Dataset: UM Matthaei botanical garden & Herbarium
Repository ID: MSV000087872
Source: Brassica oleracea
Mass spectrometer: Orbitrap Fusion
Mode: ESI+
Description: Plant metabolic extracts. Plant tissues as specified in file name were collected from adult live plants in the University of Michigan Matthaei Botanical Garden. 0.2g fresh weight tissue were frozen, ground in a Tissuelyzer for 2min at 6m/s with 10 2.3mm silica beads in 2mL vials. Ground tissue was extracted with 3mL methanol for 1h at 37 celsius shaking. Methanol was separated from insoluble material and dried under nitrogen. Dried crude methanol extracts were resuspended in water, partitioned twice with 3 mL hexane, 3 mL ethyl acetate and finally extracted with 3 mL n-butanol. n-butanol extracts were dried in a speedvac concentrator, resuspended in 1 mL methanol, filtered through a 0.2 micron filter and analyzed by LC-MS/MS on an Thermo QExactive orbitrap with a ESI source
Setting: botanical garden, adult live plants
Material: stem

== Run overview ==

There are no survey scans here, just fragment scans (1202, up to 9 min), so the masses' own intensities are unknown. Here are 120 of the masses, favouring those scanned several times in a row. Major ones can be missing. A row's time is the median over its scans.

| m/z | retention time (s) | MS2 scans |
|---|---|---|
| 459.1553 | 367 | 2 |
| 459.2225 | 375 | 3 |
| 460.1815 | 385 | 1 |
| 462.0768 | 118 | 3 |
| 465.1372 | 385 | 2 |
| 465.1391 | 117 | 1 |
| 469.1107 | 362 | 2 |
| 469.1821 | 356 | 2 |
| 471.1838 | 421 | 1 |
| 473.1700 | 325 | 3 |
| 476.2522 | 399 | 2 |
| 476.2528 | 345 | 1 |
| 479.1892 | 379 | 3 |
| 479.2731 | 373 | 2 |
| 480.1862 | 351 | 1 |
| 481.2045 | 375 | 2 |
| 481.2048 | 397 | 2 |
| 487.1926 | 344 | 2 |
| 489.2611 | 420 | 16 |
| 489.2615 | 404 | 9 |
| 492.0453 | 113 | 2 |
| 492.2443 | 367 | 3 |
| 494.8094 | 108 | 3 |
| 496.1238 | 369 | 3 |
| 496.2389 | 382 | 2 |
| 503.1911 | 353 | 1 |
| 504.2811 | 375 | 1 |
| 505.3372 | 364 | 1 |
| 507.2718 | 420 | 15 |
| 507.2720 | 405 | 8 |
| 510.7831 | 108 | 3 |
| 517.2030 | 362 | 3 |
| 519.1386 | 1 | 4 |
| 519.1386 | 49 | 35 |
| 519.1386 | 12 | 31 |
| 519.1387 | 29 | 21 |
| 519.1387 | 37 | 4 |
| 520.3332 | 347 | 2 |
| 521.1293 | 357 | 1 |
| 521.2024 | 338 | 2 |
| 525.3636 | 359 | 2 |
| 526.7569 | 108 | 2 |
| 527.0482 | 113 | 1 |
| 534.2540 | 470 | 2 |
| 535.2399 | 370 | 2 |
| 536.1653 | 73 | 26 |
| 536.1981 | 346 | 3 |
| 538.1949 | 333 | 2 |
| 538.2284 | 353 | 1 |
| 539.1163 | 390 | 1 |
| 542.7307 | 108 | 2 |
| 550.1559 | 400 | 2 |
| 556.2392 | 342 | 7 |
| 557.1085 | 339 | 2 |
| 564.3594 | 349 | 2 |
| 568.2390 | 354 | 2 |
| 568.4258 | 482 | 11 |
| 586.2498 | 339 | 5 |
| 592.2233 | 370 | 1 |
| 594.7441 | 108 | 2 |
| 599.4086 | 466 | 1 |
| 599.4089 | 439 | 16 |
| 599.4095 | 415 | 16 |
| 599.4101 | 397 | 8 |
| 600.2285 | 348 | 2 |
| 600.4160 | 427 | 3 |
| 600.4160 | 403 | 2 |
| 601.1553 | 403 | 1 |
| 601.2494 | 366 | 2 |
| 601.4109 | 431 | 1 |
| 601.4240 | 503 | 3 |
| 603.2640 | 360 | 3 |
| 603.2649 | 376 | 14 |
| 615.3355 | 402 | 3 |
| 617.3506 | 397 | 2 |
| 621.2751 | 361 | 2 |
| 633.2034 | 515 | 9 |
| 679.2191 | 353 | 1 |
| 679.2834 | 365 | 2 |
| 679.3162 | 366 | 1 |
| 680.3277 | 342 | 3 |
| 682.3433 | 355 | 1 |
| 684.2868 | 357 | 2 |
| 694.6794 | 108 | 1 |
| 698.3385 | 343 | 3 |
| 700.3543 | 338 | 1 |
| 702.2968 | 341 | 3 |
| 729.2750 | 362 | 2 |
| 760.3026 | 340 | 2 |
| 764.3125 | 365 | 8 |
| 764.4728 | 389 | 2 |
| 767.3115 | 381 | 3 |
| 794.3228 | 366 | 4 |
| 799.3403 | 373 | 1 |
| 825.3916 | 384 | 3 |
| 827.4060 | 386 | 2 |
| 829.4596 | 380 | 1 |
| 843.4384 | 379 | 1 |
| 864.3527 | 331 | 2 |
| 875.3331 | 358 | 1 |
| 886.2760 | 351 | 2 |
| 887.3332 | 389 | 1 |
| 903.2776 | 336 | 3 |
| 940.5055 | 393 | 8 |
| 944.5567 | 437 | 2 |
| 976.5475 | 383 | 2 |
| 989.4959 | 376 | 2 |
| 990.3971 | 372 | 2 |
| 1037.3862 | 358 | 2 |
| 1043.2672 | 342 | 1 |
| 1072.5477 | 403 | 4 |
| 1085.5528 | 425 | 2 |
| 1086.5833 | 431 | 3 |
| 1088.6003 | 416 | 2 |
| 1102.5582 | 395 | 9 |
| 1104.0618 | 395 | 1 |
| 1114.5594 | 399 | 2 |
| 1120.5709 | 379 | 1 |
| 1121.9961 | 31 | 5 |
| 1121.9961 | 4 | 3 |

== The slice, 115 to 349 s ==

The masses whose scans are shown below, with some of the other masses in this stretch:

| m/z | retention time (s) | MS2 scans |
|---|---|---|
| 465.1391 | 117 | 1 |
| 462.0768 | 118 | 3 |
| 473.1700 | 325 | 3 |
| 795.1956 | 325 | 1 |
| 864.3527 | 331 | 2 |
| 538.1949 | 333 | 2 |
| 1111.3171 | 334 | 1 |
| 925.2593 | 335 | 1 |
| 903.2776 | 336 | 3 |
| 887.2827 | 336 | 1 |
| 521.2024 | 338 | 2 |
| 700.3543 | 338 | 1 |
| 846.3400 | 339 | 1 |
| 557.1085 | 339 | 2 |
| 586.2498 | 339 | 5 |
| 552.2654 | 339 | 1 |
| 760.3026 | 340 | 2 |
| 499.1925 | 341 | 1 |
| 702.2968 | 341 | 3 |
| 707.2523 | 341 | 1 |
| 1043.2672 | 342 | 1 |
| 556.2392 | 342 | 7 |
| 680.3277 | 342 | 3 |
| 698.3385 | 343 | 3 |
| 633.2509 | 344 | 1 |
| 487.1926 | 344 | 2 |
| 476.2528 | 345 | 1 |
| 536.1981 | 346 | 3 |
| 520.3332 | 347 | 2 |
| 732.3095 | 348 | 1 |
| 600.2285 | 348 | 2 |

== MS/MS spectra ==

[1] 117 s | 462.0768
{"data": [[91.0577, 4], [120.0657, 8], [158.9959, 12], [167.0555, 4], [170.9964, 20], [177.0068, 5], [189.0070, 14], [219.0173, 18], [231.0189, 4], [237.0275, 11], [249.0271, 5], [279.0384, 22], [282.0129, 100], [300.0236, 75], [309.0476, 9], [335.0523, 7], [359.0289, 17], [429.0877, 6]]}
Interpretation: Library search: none. Formula: undetermined. Losses from the precursor: C6H10O5 to 300.0236, C6H12O6 to 282.0129. By mass alone: 120.0657 C4H10NO3+.

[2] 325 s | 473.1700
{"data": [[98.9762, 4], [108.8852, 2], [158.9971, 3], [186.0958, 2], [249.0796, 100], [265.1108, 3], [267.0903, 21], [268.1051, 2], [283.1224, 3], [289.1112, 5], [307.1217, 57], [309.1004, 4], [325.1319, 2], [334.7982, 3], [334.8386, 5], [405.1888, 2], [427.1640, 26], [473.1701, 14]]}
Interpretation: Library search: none. Formula candidates: C19H29N4O8S+ 0.28. Losses from the precursor: CH2O2 to 427.1640.

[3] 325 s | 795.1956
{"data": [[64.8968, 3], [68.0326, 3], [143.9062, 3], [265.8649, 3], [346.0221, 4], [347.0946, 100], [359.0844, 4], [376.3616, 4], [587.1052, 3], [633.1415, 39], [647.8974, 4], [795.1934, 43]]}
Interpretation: Composition C33H40NaO21+; not identified further. (p = 0.95).
Structure candidates for C33H40O21 [M+Na]+, most likely first: Kaempferol 3-gentiobioside-7-glucoside, O=c1c(OC2OC(COC3OC(CO)C(O)C(O)C3O)C(O)C(O)C2O)c(-c2ccc(O)cc2)oc2cc(OC3OC(CO)C(O)C(O)C3O)cc(O)c12: 0.13; O=c1c(OC2OC(COC3OC(CO)C(O)C(O)C3O)C(O)C(O)C2O)c(-c2ccc(OC3OC(CO)C(O)C(O)C3O)cc2)oc2cc(O)cc(O)c12: 0.05; O=c1cc(-c2ccc(O)c(O)c2)oc2cc(OC3OC(CO)C(O)C(O)C3OC3OC(CO)C(O)C(O)C3OC3OC(CO)C(O)C(O)C3O)cc(O)c12: 0.05; other: 0.77
Annotated peaks: 347.0946 C12H20NaO10+; 633.1415 C27H30NaO16+; 795.1934 C33H40NaO21+ (precursor)

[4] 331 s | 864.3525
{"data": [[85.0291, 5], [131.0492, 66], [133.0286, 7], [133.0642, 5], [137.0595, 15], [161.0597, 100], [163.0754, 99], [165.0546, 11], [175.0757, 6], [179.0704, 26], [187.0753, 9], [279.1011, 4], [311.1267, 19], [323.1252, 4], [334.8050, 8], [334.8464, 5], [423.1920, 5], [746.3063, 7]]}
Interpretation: Tentative composition C38H58NO21+. This ion alone may not settle the call. (p = 0.56).
Annotated peaks: 85.0291 C4H5O2+; 131.0492 C9H7O+; 133.0286 C8H5O2+; 133.0642 C9H9O+; 137.0595 C8H9O2+; 161.0597 C10H9O2+; 163.0754 C10H11O2+; 165.0546 C9H9O3+; 175.0757 C11H11O2+; 179.0704 C10H11O3+; 187.0753 C12H11O2+; 279.1011 C18H15O3+; 746.3063 C30H52NO20+

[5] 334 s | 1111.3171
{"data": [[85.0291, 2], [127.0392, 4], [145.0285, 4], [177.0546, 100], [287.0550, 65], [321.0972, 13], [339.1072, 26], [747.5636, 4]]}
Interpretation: COc1cc(C=CC(=O)OC2C(OC3C(Oc4c(-c5ccc(O)cc5)oc5cc(OC6OC(CO)C(OC7OC(CO)C(O)C(O)C7O)C(O)C6O)cc(O)c5c4=O)OC(CO)C(O)C3O)OC(CO)C(O)C2O)ccc1O or a close isomer (C49H58O29, [M+H]+). (p = 0.96). Class: Flavonoids.
Annotated peaks: 127.0392 C6H7O3+; 145.0285 C9H5O2+; 177.0546 C10H9O3+; 287.0550 C15H11O6+; 321.0972 C16H17O7+; 339.1072 C16H19O8+

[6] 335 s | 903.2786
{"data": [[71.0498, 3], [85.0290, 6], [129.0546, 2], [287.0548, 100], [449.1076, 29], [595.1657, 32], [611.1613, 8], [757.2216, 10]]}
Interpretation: C39H51O24+; most likely C39H50O24 as [M+H]+. No structure assigned. (p = 1.00). Class: Flavonoids.
Annotated peaks: 85.0290 C4H5O2+; 287.0548 C15H11O6+; 449.1076 C21H21O11+; 595.1657 C27H31O15+; 611.1613 C27H31O16+; 757.2216 C33H41O20+

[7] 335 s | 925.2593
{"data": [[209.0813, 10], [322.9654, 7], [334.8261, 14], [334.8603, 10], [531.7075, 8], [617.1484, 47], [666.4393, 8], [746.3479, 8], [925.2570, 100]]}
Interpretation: Appears at about the same time as scan 6, and the two masses fit one molecule, C39H50O24, as [M+H]+ there and [M+Na]+ here. That would make the ion C39H50NaO24+.
Structure candidates for C39H50O24 [M+Na]+, most likely first: CC1OC(OC2C(Oc3cc(O)c4c(=O)cc(-c5ccc(OC6OC(COC7OC(CO)C(O)C(O)C7O)C(O)C(O)C6O)cc5)oc4c3)OC(CO)C(O)C2O)C(O)C(O)C1O (in silico): 0.05; CC1OC(Oc2cc(O)c3c(=O)c(OC4OC(C)C(OC5OC(CO)C(O)C(O)C5O)C(O)C4O)c(-c4ccc(O)cc4)oc3c2)C(O)C(O)C1OC1OC(CO)C(O)C(O)C1O: 0.04; CC1OC(OC2C(Oc3cc(O)c4c(=O)cc(-c5ccc(OC6OC(CO)C(O)C(O)C6OC6OC(CO)C(O)C(O)C6O)cc5)oc4c3)OC(CO)C(O)C2O)C(O)C(O)C1O: 0.04; other: 0.87
Annotated peaks: 209.0813 C11H13O4+; 925.2570 C39H50NaO24+ (precursor)

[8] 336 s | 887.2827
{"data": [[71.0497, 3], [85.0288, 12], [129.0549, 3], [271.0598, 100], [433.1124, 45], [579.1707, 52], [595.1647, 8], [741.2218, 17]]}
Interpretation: C39H51O23+; most likely C39H50O23 as [M+H]+. No structure assigned. (p = 0.99). Class: Flavonoids.
Structure candidates for C39H50O23 [M+H]+, most likely first: CC1OC(OCC2OC(Oc3cc(O)c4c(=O)cc(-c5ccc(OC6OC(CO)C(O)C(O)C6O)cc5)oc4c3)C(OC3OC(C)C(O)C(O)C3O)C(O)C2O)C(O)C(O)C1O (in silico): 0.06; CC1OC(OCC2OC(Oc3ccc(-c4cc(=O)c5c(O)cc(OC6OC(CO)C(O)C(O)C6OC6OC(C)C(O)C(O)C6O)cc5o4)cc3)C(O)C(O)C2O)C(O)C(O)C1O (in silico): 0.05; CC1OC(OCC2OC(Oc3ccc(-c4cc(=O)c5c(O)cc(OC6OC(COC7OC(C)C(O)C(O)C7O)C(O)C(O)C6O)cc5o4)cc3)C(O)C(O)C2O)C(O)C(O)C1O (in silico): 0.04; other: 0.85
Annotated peaks: 85.0288 C4H5O2+; 271.0598 C15H11O5+; 433.1124 C21H21O10+; 579.1707 C27H31O14+; 595.1647 C27H31O15+; 741.2218 C33H41O19+

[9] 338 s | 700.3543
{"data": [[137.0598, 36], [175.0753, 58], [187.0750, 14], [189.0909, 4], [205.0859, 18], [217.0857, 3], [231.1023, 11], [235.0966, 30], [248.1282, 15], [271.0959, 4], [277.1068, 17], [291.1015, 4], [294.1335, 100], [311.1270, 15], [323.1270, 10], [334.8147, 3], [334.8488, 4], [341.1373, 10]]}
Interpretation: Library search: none. Formula candidates: C34H54NO14+ 0.64. The first would be C34H50O14 as [M+NH4]+. Under C34H54NO14+: fragments: 323.1270 C20H19O4+, 311.1270 C19H19O4+, 294.1335 C15H20NO5+, 291.1015 C19H15O3+, 277.1068 C15H17O5+, 248.1282 C14H18NO3+, 235.0966 C13H15O4+, 231.1023 C14H15O3+, 205.0859 C12H13O3+, 189.0909 C12H13O2+, 187.0750 C12H11O2+, 175.0753 C11H11O2+, 137.0598 C8H9O2+.

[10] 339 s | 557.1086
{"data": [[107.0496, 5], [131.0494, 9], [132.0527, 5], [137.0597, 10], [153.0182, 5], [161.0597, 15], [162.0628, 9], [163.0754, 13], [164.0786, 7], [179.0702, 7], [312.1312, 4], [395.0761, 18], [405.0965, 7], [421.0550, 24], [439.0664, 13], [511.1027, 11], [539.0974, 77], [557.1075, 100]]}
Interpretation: C30H21O11+; most likely C30H20O11 as [M+H]+. No structure assigned. (p = 0.98).
Structure candidates for C30H20O11 [M+H]+, most likely first: O=C1c2c(O)cc(O)c(-c3cc(-c4cc(=O)c5c(O)cc(O)cc5o4)ccc3O)c2OC(c2ccc(O)cc2)C1O: 0.12; O=C1c2c(cc(O)c(-c3cc(-c4cc(=O)c5c(O)cc(O)cc5o4)ccc3O)c2O)OC(c2ccc(O)cc2)C1O (in silico): 0.05; other: 0.83
Annotated peaks: 107.0496 C7H7O+; 131.0494 C9H7O+; 137.0597 C8H9O2+; 153.0182 C7H5O4+; 161.0597 C10H9O2+; 163.0754 C10H11O2+; 179.0702 C10H11O3+; 395.0761 C21H15O8+; 405.0965 C23H17O7+; 421.0550 C22H13O9+; 439.0664 C22H15O10+; 511.1027 C29H19O9+ (loss of CH2O2); 539.0974 C30H19O10+ (loss of H2O); 557.1075 C30H21O11+ (precursor)

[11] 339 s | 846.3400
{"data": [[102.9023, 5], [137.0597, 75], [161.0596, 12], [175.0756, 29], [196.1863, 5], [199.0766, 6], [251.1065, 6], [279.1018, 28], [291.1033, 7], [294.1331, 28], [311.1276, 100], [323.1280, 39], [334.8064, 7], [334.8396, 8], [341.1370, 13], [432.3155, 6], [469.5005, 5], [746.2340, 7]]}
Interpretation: Composition C38H56NO20+; not identified further. (p = 0.99).
Annotated peaks: 137.0597 C8H9O2+; 161.0596 C10H9O2+; 175.0756 C11H11O2+; 251.1065 C17H15O2+; 279.1018 C18H15O3+; 294.1331 C15H20NO5+; 311.1276 C19H19O4+; 323.1280 C20H19O4+

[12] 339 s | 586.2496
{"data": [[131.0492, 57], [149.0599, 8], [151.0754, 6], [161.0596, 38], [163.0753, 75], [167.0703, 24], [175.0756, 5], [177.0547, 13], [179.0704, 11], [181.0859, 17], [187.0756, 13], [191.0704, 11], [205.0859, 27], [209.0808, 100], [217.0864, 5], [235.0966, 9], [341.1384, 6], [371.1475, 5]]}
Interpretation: Tentatively COc1cc(C=CCO)ccc1OC(CO)C(OC1OC(CO)C(O)C(O)C1O)c1cc(OC)c(O)c(OC)c1 or a related isomer (C27H36O13, [M+NH4]+). (p = 0.52).
Structure candidates for C27H36O13 [M+NH4]+, most likely first: COc1cc(C=CCO)ccc1OC(CO)C(OC1OC(CO)C(O)C(O)C1O)c1cc(OC)c(O)c(OC)c1: 0.15; COc1cc(C=CCO)ccc1OC(CO)C(O)c1cc(OC)c(OC2OC(CO)C(O)C(O)C2O)c(OC)c1: 0.07; Guaiacylglycerol beta-sinapyl ether 7-O-glucoside, COc1cc(C(OC2OC(CO)C(O)C(O)C2O)C(CO)Oc2c(OC)cc(C=CCO)cc2OC)ccc1O: 0.04; Citrusin B, COc1cc(C(O)C(CO)Oc2c(OC)cc(C=CCO)cc2OC)ccc1OC1OC(CO)C(O)C(O)C1O: 0.03; other: 0.71
Annotated peaks: 131.0492 C9H7O+; 149.0599 C9H9O2+; 151.0754 C9H11O2+; 161.0596 C10H9O2+; 163.0753 C10H11O2+; 167.0703 C9H11O3+; 175.0756 C11H11O2+; 177.0547 C10H9O3+; 179.0704 C10H11O3+; 181.0859 C10H13O3+; 187.0756 C12H11O2+; 191.0704 C11H11O3+; 205.0859 C12H13O3+; 209.0808 C11H13O4+; 217.0864 C13H13O3+; 235.0966 C13H15O4+

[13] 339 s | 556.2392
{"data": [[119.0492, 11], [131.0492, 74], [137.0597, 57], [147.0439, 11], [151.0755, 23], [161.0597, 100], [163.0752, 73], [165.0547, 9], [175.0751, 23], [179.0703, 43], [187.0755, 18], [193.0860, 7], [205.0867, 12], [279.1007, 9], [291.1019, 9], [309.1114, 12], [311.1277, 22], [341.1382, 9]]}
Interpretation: Tentatively COc1cc(C(OC2OC(CO)C(O)C(O)C2O)C(CO)Oc2ccc(C=CCO)cc2OC)ccc1O or a related isomer (C26H34O12, [M+NH4]+). (p = 0.53).
Annotated peaks: 119.0492 C8H7O+; 131.0492 C9H7O+; 137.0597 C8H9O2+; 147.0439 C9H7O2+; 151.0755 C9H11O2+; 161.0597 C10H9O2+; 163.0752 C10H11O2+; 165.0547 C9H9O3+; 175.0751 C11H11O2+; 179.0703 C10H11O3+; 187.0755 C12H11O2+; 193.0860 C11H13O3+; 205.0867 C12H13O3+; 279.1007 C18H15O3+; 291.1019 C19H15O3+

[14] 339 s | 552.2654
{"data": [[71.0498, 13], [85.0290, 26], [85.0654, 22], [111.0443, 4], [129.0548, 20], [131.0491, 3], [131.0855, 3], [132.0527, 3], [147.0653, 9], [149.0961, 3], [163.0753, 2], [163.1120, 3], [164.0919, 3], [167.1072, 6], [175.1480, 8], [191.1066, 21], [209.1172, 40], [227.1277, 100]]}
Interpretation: C24H42NO13+; most likely C24H38O13 as [M+NH4]+. No structure assigned. (p = 0.99).
Structure candidates for C24H38O13 [M+NH4]+, most likely first: CC1OC(OCC2OC(OCCC=CCC3C(=O)CCC3CC(=O)O)C(O)C(O)C2O)C(O)C(O)C1O (in silico): 0.19; CC1OC(OC2C(OCCC=CCC3C(=O)CCC3CC(=O)O)OC(CO)C(O)C2O)C(O)C(O)C1O (in silico): 0.03; other: 0.78
Annotated peaks: 71.0498 C4H7O+; 85.0290 C4H5O2+; 85.0654 C5H9O+; 111.0443 C6H7O2+; 129.0548 C6H9O3+; 147.0653 C6H11O4+; 167.1072 C10H15O2+; 175.1480 C13H19+; 191.1066 C12H15O2+; 209.1172 C12H17O3+; 227.1277 C12H19O4+

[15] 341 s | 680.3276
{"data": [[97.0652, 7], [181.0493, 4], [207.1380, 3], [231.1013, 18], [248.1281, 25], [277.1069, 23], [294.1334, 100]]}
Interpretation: Tentative composition C32H51NNaO13+. This ion alone may not settle the call. (p = 0.73).
Annotated peaks: 97.0652 C6H9O+; 231.1013 C14H15O3+; 248.1281 C14H18NO3+; 277.1069 C15H17O5+; 294.1334 C15H20NO5+

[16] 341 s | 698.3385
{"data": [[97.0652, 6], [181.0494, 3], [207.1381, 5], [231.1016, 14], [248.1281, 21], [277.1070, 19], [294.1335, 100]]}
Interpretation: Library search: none. Formula candidates: C34H52NO14+ 0.71. The first would be C34H48O14 as [M+NH4]+. Under C34H52NO14+: assigned ions: 294.1335 C15H20NO5+, 277.1070 C15H17O5+, 248.1281 C14H18NO3+, 231.1016 C14H15O3+, 207.1381 C13H19O2+, 97.0652 C6H9O+.

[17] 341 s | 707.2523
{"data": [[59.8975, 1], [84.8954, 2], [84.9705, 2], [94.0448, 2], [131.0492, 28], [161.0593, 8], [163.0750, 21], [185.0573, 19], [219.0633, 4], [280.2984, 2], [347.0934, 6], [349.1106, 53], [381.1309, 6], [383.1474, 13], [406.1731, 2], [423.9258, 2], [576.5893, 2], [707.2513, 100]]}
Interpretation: C32H44NaO16+; most likely C32H44O16 as [M+Na]+. No structure assigned. (p = 0.99).
Annotated peaks: 131.0492 C9H7O+; 161.0593 C10H9O2+; 163.0750 C10H11O2+; 185.0573 C10H10NaO2+; 219.0633 C10H12NaO4+; 349.1106 C12H22NaO10+; 381.1309 C20H22NaO6+; 383.1474 C20H24NaO6+; 707.2513 C32H44NaO16+ (precursor)

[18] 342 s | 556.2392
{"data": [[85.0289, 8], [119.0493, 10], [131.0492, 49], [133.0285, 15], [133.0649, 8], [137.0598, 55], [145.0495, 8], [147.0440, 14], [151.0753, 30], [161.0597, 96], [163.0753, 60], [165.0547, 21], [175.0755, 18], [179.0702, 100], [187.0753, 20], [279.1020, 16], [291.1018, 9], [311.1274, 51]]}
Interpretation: Tentatively COc1cc(C(OC2OC(CO)C(O)C(O)C2O)C(CO)Oc2ccc(C=CCO)cc2OC)ccc1O or a related isomer (C26H34O12, [M+NH4]+). (p = 0.53).
Annotated peaks: 85.0289 C4H5O2+; 119.0493 C8H7O+; 131.0492 C9H7O+; 133.0285 C8H5O2+; 133.0649 C9H9O+; 137.0598 C8H9O2+; 145.0495 C6H9O4+; 147.0440 C9H7O2+; 151.0753 C9H11O2+; 161.0597 C10H9O2+; 163.0753 C10H11O2+; 165.0547 C9H9O3+; 175.0755 C11H11O2+; 179.0702 C10H11O3+; 187.0753 C12H11O2+; 279.1020 C18H15O3+; 291.1018 C19H15O3+

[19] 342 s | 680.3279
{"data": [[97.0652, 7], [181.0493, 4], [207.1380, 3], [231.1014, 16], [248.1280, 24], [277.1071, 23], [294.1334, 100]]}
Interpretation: Tentative composition C32H51NNaO13+. This ion alone may not settle the call. (p = 0.55).
Annotated peaks: 97.0652 C6H9O+; 231.1014 C14H15O3+; 248.1280 C14H18NO3+; 277.1071 C15H17O5+; 294.1334 C15H20NO5+

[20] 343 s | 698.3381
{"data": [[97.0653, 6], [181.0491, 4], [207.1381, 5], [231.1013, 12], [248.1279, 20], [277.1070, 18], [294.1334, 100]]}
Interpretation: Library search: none. Formula candidates: C34H52NO14+ 0.57. The first would be C34H48O14 as [M+NH4]+. Under C34H52NO14+: fragments: 294.1334 C15H20NO5+, 277.1070 C15H17O5+, 248.1279 C14H18NO3+, 231.1013 C14H15O3+, 207.1381 C13H19O2+, 97.0653 C6H9O+.

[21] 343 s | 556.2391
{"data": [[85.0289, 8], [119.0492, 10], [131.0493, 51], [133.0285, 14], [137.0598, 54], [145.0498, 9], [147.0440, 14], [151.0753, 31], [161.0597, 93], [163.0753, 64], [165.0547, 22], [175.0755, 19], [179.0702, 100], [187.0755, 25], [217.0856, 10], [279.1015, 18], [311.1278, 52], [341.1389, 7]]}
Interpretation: Tentatively COc1cc(C(OC2OC(CO)C(O)C(O)C2O)C(CO)Oc2ccc(C=CCO)cc2OC)ccc1O or a related isomer (C26H34O12, [M+NH4]+). (p = 0.53).
Annotated peaks: 85.0289 C4H5O2+; 119.0492 C8H7O+; 131.0493 C9H7O+; 133.0285 C8H5O2+; 137.0598 C8H9O2+; 145.0498 C6H9O4+; 147.0440 C9H7O2+; 151.0753 C9H11O2+; 161.0597 C10H9O2+; 163.0753 C10H11O2+; 165.0547 C9H9O3+; 175.0755 C11H11O2+; 179.0702 C10H11O3+; 187.0755 C12H11O2+; 217.0856 C13H13O3+; 279.1015 C18H15O3+

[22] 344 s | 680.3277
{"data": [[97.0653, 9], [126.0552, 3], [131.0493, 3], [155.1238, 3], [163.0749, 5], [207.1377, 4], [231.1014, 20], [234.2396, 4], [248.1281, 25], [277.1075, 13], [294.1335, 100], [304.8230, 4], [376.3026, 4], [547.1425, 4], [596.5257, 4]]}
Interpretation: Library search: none. Formula candidates: C34H50NO13+ 0.53. The first would be C34H46O13 as [M+NH4]+. Under C34H50NO13+: peaks explained: 294.1335 C15H20NO5+, 277.1075 C15H17O5+, 248.1281 C14H18NO3+, 231.1014 C14H15O3+, 163.0749 C10H11O2+, 97.0653 C6H9O+.

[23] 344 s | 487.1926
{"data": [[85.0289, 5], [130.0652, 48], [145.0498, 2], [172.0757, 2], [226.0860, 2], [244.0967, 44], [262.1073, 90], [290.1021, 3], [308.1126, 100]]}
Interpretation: C21H31N2O11+; most likely C21H27NO11 as [M+NH4]+. No structure assigned. (p = 1.00).
Annotated peaks: 85.0289 C4H5O2+; 130.0652 C9H8N+; 244.0967 C14H14NO3+; 262.1073 C14H16NO4+; 308.1126 C15H18NO6+

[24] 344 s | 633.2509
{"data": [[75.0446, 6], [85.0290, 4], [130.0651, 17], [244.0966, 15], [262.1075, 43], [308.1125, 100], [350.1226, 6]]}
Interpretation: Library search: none. Formula candidates: C27H41N2O15+ 0.51. The first would be C27H37NO15 as [M+NH4]+. Under C27H41N2O15+: fragments: 350.1226 C17H20NO7+, 308.1125 C15H18NO6+, 262.1075 C14H16NO4+, 244.0966 C14H14NO3+, 130.0651 C9H8N+, 75.0446 C3H7O2+.

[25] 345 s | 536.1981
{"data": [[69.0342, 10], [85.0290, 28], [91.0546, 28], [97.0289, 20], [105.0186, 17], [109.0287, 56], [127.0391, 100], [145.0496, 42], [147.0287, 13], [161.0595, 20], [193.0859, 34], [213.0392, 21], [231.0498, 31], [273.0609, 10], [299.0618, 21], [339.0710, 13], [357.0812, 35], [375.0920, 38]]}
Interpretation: C22H34NO14+; most likely C22H30O14 as [M+NH4]+. No structure assigned. (p = 0.98). Class: Organooxygen compounds.
Structure candidates for C22H30O14 [M+NH4]+, most likely first: O=C(O)CC(=O)OCC1OC(OCC2OC(OCc3ccccc3)C(O)C(O)C2O)C(O)C(O)C1O (in silico): 0.18; other: 0.82
Annotated peaks: 69.0342 C4H5O+; 85.0290 C4H5O2+; 91.0546 C7H7+; 97.0289 C5H5O2+; 105.0186 C3H5O4+; 109.0287 C6H5O2+; 127.0391 C6H7O3+; 145.0496 C6H9O4+; 147.0287 C5H7O5+; 161.0595 C10H9O2+; 193.0859 C11H13O3+; 213.0392 C9H9O6+; 231.0498 C9H11O7+; 273.0609 C11H13O8+; 299.0618 C9H15O11+; 357.0812 C15H17O10+; 375.0920 C15H19O11+

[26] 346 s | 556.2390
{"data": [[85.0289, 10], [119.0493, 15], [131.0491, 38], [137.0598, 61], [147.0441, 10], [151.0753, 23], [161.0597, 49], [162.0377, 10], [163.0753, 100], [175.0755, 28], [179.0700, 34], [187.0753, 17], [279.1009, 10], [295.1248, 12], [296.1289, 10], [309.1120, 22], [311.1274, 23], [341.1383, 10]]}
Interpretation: Tentatively COc1cc(C(OC2OC(CO)C(O)C(O)C2O)C(CO)Oc2ccc(C=CCO)cc2OC)ccc1O or a related isomer (C26H34O12, [M+NH4]+). (p = 0.53).
Annotated peaks: 85.0289 C4H5O2+; 119.0493 C8H7O+; 131.0491 C9H7O+; 137.0598 C8H9O2+; 147.0441 C9H7O2+; 151.0753 C9H11O2+; 161.0597 C10H9O2+; 163.0753 C10H11O2+; 175.0755 C11H11O2+; 179.0700 C10H11O3+; 187.0753 C12H11O2+; 279.1009 C18H15O3+; 296.1289 C18H18NO3+

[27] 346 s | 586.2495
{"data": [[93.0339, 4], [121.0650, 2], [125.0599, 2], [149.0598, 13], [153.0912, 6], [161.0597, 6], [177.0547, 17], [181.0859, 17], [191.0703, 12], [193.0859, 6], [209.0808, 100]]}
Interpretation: Tentatively Citrusin B, COc1cc(C(O)C(CO)Oc2c(OC)cc(C=CCO)cc2OC)ccc1OC1OC(CO)C(O)C(O)C1O or a related isomer (C27H36O13, [M+NH4]+). (p = 0.52).
Structure candidates for C27H36O13 [M+NH4]+, most likely first: Citrusin B, COc1cc(C(O)C(CO)Oc2c(OC)cc(C=CCO)cc2OC)ccc1OC1OC(CO)C(O)C(O)C1O: 0.30; Guaiacylglycerol beta-sinapyl ether 7-O-glucoside, COc1cc(C(OC2OC(CO)C(O)C(O)C2O)C(CO)Oc2c(OC)cc(C=CCO)cc2OC)ccc1O: 0.11; COc1cc(C(O)C(CO)Oc2c(OC)cc(C=CCOC3OC(CO)C(O)C(O)C3O)cc2OC)ccc1O: 0.03; other: 0.56
Annotated peaks: 149.0598 C9H9O2+; 153.0912 C9H13O2+; 161.0597 C10H9O2+; 177.0547 C10H9O3+; 181.0859 C10H13O3+; 191.0703 C11H11O3+; 193.0859 C11H13O3+; 209.0808 C11H13O4+

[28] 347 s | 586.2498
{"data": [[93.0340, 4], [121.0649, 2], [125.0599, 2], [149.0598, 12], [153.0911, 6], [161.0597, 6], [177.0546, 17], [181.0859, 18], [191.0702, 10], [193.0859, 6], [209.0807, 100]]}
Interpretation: Tentatively Citrusin B, COc1cc(C(O)C(CO)Oc2c(OC)cc(C=CCO)cc2OC)ccc1OC1OC(CO)C(O)C(O)C1O or a related isomer (C27H36O13, [M+NH4]+). (p = 0.52).
Structure candidates for C27H36O13 [M+NH4]+, most likely first: Citrusin B, COc1cc(C(O)C(CO)Oc2c(OC)cc(C=CCO)cc2OC)ccc1OC1OC(CO)C(O)C(O)C1O: 0.30; Guaiacylglycerol beta-sinapyl ether 7-O-glucoside, COc1cc(C(OC2OC(CO)C(O)C(O)C2O)C(CO)Oc2c(OC)cc(C=CCO)cc2OC)ccc1O: 0.11; COc1cc(C(O)C(CO)Oc2c(OC)cc(C=CCOC3OC(CO)C(O)C(O)C3O)cc2OC)ccc1O: 0.03; other: 0.56
Annotated peaks: 149.0598 C9H9O2+; 153.0911 C9H13O2+; 161.0597 C10H9O2+; 177.0546 C10H9O3+; 181.0859 C10H13O3+; 191.0702 C11H11O3+; 193.0859 C11H13O3+; 209.0807 C11H13O4+

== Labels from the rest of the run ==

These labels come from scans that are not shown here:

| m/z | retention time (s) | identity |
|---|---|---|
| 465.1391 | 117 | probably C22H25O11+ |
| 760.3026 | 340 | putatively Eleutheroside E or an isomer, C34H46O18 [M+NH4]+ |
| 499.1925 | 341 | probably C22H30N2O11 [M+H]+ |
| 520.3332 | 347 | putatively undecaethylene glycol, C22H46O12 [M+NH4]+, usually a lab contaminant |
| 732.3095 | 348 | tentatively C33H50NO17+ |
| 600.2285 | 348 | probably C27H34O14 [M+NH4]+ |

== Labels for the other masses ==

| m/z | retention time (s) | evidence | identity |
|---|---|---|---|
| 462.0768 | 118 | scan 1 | unlabelled |
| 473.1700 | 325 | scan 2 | unlabelled |
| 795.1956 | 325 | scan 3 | C33H40NaO21+ |
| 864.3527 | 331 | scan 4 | tentatively C38H58NO21+ |
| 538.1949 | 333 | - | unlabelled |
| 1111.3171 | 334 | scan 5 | COc1cc(C=CC(=O)OC2C(OC3C(Oc4c(-c5ccc(O)cc5)oc5cc(OC6OC(CO)C(OC7OC(CO)C(O)C(O)C7O)C(O)C6O)cc(O)c5c4=O)OC(CO)C(O)C3O)OC(CO)C(O)C2O)ccc1O or an isomer, C49H58O29 [M+H]+ |
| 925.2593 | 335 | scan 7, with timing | probably [M+Na]+ of the molecule that gives 903.2776 (C39H50O24) |
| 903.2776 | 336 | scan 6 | probably C39H50O24 [M+H]+ |
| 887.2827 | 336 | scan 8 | probably C39H50O23 [M+H]+ |
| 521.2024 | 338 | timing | probably [M+H-H2O]+ of the molecule that gives 556.2392 (C26H34O12) |
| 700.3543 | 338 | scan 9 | unlabelled |
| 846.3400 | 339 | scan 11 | C38H56NO20+ |
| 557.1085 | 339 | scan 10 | probably C30H20O11 [M+H]+ |
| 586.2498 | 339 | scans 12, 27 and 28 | tentatively COc1cc(C=CCO)ccc1OC(CO)C(OC1OC(CO)C(O)C(O)C1O)c1cc(OC)c(O)c(OC)c1 or an isomer, C27H36O13 [M+NH4]+ |
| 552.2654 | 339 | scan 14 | probably C24H38O13 [M+NH4]+ |
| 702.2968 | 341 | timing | probably [M+NH4]+ of the molecule that gives 707.2523 (C32H44O16) |
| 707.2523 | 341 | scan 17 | probably C32H44O16 [M+Na]+ |
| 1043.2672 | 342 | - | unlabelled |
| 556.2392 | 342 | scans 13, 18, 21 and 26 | tentatively COc1cc(C(OC2OC(CO)C(O)C(O)C2O)C(CO)Oc2ccc(C=CCO)cc2OC)ccc1O or an isomer, C26H34O12 [M+NH4]+ |
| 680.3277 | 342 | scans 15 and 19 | tentatively C32H51NNaO13+ |
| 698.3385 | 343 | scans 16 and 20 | unlabelled |
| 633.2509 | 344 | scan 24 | unlabelled |
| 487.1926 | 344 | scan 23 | probably C21H27NO11 [M+NH4]+ |
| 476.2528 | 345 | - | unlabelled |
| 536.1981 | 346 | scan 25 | probably C22H30O14 [M+NH4]+ |

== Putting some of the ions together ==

- At 336 s, 2 masses probably come from one molecule, C39H50O24: 903.2776 [M+H]+ and 925.2593 [M+Na]+.
- At 341 s, 2 masses probably come from one molecule, C32H44O16: 707.2523 [M+Na]+ and 702.2968 [M+NH4]+.
- At 342 s, 2 masses probably come from one molecule, tentatively COc1cc(C(OC2OC(CO)C(O)C(O)C2O)C(CO)Oc2ccc(C=CCO)cc2OC)ccc1O or an isomer (C26H34O12): 556.2392 [M+NH4]+ and 521.2024 [M+H-H2O]+.